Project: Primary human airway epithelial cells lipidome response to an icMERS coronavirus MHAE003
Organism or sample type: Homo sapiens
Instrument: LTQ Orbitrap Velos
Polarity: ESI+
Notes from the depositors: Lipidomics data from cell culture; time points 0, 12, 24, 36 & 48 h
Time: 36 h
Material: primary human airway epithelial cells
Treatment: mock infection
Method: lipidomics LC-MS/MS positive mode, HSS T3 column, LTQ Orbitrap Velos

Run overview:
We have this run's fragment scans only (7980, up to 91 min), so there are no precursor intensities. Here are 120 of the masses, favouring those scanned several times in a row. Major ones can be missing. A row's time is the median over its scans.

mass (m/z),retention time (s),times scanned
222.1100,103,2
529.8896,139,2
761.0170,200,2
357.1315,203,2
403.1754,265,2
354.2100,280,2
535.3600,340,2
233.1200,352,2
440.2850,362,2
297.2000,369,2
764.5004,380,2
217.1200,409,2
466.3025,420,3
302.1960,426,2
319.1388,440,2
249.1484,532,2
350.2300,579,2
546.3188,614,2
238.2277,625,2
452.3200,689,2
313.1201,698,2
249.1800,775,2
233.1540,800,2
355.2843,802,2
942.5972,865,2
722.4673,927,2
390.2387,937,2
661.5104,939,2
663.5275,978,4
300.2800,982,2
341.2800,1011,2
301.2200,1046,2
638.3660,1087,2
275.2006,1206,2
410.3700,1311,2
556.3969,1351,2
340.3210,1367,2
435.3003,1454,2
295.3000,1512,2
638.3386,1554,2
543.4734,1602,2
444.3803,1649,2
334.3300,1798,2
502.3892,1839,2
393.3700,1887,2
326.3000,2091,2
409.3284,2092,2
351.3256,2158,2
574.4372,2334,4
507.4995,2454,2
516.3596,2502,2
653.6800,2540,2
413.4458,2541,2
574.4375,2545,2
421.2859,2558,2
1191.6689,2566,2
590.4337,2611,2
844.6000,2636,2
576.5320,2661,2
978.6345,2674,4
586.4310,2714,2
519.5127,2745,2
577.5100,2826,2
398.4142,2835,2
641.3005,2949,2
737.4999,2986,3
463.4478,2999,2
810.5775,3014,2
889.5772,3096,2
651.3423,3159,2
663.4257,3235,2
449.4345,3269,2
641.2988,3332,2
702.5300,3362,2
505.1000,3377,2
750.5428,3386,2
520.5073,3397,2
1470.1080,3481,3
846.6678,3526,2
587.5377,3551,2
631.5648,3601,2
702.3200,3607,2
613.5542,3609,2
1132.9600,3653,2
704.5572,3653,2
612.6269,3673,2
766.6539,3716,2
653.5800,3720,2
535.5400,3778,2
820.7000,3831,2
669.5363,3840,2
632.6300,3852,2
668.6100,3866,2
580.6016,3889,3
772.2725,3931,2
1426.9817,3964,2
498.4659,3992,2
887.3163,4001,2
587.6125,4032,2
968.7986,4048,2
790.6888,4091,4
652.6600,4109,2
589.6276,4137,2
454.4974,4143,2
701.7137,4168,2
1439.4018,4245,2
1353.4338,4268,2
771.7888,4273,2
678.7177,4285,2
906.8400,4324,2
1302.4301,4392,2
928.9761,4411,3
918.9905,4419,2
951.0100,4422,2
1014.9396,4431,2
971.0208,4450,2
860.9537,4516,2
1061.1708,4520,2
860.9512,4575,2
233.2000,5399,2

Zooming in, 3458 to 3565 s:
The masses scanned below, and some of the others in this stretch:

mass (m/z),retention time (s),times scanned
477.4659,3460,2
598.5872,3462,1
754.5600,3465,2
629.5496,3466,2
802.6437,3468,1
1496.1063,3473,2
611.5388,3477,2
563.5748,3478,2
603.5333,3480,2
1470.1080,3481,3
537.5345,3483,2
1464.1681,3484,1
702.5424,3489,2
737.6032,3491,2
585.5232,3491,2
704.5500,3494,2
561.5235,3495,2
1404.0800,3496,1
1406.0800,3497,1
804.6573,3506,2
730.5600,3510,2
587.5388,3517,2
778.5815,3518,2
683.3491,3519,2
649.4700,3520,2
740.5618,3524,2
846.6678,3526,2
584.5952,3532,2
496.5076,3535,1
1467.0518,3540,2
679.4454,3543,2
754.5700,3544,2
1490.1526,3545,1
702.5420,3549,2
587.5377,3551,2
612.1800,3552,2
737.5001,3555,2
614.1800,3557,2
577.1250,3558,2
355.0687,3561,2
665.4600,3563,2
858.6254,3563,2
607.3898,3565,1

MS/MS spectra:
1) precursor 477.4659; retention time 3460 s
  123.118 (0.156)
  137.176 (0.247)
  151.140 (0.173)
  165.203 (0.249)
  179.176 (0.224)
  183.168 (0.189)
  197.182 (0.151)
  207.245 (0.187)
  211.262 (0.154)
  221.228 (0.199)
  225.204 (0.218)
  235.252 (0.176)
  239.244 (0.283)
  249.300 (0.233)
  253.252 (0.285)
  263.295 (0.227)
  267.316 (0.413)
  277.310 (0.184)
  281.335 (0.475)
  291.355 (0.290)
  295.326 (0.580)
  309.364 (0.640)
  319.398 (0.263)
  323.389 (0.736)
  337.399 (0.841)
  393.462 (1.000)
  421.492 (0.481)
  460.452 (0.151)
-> Composition C32H61O2+; not identified further. This scan alone may not settle the call. Some main peaks are unassigned, so the spectrum may be mixed.

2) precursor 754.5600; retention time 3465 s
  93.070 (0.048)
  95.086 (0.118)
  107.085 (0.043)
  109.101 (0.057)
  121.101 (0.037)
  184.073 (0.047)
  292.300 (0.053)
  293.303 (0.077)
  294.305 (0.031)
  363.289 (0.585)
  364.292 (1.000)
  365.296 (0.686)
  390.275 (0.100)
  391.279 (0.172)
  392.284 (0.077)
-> Small ions: 109.101 C8H13+, 95.086 C7H11+.

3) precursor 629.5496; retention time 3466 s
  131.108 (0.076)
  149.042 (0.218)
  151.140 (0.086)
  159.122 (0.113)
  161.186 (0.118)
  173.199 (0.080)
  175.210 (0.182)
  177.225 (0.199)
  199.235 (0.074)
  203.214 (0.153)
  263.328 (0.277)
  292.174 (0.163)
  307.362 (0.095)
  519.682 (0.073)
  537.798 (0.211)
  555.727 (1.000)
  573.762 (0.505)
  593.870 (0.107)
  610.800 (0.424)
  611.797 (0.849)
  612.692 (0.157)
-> Composition C41H73O4+; not identified further. This scan alone may not settle the call.

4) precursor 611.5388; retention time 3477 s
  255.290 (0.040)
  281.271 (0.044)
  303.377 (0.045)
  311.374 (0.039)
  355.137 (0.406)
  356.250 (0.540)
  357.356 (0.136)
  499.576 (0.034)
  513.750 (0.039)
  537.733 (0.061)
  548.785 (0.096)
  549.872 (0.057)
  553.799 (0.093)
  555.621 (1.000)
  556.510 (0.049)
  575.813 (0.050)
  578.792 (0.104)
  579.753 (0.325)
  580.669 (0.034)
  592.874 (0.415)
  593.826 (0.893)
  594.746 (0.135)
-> Likely inorganic or metal-containing ion. (p = 0.65)

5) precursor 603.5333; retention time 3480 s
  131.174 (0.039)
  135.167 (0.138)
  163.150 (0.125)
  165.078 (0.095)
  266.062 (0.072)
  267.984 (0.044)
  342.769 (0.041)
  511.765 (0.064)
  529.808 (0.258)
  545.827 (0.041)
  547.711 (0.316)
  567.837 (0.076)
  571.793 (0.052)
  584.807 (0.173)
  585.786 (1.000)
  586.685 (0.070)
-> Composition C39H71O4+; not identified further. This scan alone may not settle the call.

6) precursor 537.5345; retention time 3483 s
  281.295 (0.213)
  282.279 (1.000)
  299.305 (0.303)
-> [M+H]+ of C34H68N2O2; probably N-[2-(hexadecanoylamino)ethyl]hexadecanamide, CCCCCCCCCCCCCCCC(=O)NCCNC(=O)CCCCCCCCCCCCCCC or a near isomer. (p = 0.73)

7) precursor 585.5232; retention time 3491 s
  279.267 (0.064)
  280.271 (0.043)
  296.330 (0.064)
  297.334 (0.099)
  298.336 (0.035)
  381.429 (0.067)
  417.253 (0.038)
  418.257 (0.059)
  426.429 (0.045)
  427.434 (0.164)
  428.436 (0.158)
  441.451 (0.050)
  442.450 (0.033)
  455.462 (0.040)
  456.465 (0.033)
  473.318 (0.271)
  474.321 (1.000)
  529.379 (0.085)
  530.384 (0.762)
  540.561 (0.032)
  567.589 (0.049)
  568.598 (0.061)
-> Best ion formula, uncertain: C39H69O3+. This ion alone may not settle the call. Some main peaks are unassigned, so the spectrum may be mixed.

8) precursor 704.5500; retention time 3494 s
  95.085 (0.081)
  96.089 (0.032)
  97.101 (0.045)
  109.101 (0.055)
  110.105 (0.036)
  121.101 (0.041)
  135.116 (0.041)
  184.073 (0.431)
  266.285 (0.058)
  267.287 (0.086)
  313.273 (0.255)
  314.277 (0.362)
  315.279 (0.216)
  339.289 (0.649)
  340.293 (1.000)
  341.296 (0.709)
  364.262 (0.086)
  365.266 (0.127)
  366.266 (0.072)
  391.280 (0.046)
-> Small ions: 109.101 C8H13+, 95.085 C7H11+.

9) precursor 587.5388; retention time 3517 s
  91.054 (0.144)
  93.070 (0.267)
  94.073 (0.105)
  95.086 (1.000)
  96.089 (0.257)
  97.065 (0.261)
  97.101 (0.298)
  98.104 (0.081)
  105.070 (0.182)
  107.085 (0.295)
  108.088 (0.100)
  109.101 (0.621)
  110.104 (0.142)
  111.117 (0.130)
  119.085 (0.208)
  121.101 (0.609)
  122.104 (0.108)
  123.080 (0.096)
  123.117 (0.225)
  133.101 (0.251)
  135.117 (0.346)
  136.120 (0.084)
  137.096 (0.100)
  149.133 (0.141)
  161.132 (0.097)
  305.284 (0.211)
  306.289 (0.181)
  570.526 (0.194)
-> Assigned ions: 109.101 C8H13+, 95.086 C7H11+. Best ion formula, uncertain: C39H71O3+. (p = 0.71)

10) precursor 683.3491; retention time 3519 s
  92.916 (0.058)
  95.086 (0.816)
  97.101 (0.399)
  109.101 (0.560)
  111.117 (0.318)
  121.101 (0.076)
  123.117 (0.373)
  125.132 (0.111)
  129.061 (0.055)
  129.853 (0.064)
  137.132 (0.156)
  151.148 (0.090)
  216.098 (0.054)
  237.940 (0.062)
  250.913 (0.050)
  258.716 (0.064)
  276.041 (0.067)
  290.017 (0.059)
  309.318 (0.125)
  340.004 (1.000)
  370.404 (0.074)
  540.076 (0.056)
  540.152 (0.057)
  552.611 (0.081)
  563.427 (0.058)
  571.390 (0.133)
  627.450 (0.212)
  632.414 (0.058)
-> Small ions: 123.117 C9H15+, 111.117 C8H15+, 109.101 C8H13+, 97.101 C7H13+, 95.086 C7H11+.

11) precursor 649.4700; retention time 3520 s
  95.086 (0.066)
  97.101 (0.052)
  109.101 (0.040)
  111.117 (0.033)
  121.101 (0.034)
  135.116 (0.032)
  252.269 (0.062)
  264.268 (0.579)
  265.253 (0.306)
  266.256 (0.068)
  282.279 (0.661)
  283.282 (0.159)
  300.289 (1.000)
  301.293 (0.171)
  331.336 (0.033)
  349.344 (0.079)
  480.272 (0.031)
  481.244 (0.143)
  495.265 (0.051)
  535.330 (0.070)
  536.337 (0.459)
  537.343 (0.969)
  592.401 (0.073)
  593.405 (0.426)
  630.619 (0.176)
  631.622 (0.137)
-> Small ions: 97.101 C7H13+, 95.086 C7H11+.

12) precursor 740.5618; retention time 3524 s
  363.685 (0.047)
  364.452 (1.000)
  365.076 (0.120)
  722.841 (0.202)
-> Composition C42H79NO7P+; not identified further. This scan alone may not settle the call. Some main peaks are unassigned, so the spectrum may be mixed.

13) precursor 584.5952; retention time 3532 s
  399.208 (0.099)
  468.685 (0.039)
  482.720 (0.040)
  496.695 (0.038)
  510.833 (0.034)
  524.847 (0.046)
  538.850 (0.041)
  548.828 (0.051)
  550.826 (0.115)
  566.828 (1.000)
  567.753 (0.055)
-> Likely inorganic or metal-containing ion. (p = 0.65)

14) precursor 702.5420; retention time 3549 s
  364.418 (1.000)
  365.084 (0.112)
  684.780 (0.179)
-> Best ion formula, uncertain: C39H77NO7P+. Some main peaks are unassigned, so the spectrum may be mixed.

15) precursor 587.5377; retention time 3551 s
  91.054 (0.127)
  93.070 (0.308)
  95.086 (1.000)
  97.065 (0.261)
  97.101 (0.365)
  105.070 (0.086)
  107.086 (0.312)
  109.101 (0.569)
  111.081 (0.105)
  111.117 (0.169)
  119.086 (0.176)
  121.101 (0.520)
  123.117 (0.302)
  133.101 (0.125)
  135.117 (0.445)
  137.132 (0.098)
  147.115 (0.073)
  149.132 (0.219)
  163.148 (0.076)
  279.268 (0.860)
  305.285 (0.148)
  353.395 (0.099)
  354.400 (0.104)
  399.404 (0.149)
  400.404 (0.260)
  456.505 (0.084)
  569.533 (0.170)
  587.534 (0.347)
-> Fragment formulas: 279.268 C19H35O+, 109.101 C8H13+, 95.086 C7H11+. Best ion formula, uncertain: C39H71O3+. (p = 0.71)

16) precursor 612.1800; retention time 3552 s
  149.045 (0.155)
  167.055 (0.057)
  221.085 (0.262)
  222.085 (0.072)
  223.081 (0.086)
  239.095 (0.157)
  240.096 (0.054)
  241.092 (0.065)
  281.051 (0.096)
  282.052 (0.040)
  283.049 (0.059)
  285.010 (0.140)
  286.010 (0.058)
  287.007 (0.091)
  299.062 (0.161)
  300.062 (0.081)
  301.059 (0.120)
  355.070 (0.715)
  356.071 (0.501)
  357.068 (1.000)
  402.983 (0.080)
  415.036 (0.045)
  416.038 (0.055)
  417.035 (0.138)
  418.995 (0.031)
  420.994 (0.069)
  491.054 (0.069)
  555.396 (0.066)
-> Likely siloxane background ion. This scan alone may not settle the call. (p = 0.92)

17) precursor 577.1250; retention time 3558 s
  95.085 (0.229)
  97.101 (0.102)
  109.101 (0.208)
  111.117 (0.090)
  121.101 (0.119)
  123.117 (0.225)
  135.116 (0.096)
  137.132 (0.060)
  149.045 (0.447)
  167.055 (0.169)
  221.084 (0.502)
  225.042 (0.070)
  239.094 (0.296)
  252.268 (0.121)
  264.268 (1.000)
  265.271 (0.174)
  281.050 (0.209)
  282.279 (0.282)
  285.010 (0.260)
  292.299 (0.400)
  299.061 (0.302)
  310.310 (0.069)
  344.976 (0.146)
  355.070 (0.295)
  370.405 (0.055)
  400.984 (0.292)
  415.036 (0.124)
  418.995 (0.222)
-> Small ions: 123.117 C9H15+, 121.101 C9H13+, 109.101 C8H13+, 97.101 C7H13+, 95.085 C7H11+.

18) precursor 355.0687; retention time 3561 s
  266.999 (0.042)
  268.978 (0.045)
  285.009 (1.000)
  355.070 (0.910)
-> Likely siloxane background ion. (p = 0.95)

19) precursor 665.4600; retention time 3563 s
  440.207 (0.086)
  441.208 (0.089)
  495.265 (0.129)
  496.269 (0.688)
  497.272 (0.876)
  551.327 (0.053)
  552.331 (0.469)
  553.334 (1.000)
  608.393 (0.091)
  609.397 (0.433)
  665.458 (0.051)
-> Losses from the precursor: C4H8 to 609.397. Best ion formula, uncertain: C42H64O4P+. The selected precursor is its M+2 isotope peak.

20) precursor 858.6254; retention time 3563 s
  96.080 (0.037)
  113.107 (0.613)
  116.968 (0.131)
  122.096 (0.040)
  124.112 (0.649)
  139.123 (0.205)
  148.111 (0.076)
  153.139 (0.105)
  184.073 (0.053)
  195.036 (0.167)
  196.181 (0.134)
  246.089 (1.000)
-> Small ions: 153.139 C9H17N2+, 148.111 C10H14N+, 139.123 C8H15N2+, 124.112 C8H14N+, 113.107 C6H13N2+.

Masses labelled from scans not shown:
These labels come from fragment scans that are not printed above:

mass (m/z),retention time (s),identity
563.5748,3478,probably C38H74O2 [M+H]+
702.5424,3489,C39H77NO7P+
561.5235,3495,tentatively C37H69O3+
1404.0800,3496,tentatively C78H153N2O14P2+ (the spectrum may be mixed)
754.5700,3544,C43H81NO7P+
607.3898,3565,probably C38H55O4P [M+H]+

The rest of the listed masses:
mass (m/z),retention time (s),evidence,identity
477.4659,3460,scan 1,probably C32H61O2+ (the spectrum may be mixed)
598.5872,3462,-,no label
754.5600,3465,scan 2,no label
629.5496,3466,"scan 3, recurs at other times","probably C41H73O4+ (perhaps background, or a peak's tail)"
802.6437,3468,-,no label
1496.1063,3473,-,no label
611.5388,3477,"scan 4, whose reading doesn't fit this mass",no label
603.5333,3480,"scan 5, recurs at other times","probably C39H71O4+ (perhaps background, or a peak's tail)"
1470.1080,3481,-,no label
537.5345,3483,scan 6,"likely N-[2-(hexadecanoylamino)ethyl]hexadecanamide or an isomer, C34H68N2O2 [M+H]+, usually a lab contaminant"
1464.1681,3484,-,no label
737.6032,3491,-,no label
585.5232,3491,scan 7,tentatively C39H69O3+ (the spectrum may be mixed)
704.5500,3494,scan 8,no label
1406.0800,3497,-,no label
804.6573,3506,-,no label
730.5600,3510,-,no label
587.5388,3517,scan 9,tentatively C39H71O3+
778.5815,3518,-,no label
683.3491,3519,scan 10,no label
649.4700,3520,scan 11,no label
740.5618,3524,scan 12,probably C42H79NO7P+ (the spectrum may be mixed)
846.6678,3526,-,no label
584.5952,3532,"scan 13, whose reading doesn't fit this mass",no label
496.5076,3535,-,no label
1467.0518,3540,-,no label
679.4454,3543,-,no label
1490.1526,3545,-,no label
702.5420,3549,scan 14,tentatively C39H77NO7P+ (the spectrum may be mixed)
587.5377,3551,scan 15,tentatively C39H71O3+
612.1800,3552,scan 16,probably a siloxane background ion
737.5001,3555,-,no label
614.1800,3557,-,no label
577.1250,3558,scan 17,no label
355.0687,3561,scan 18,probably a siloxane background ion
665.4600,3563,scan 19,perhaps an isotope peak of C42H64O4P+
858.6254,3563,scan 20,no label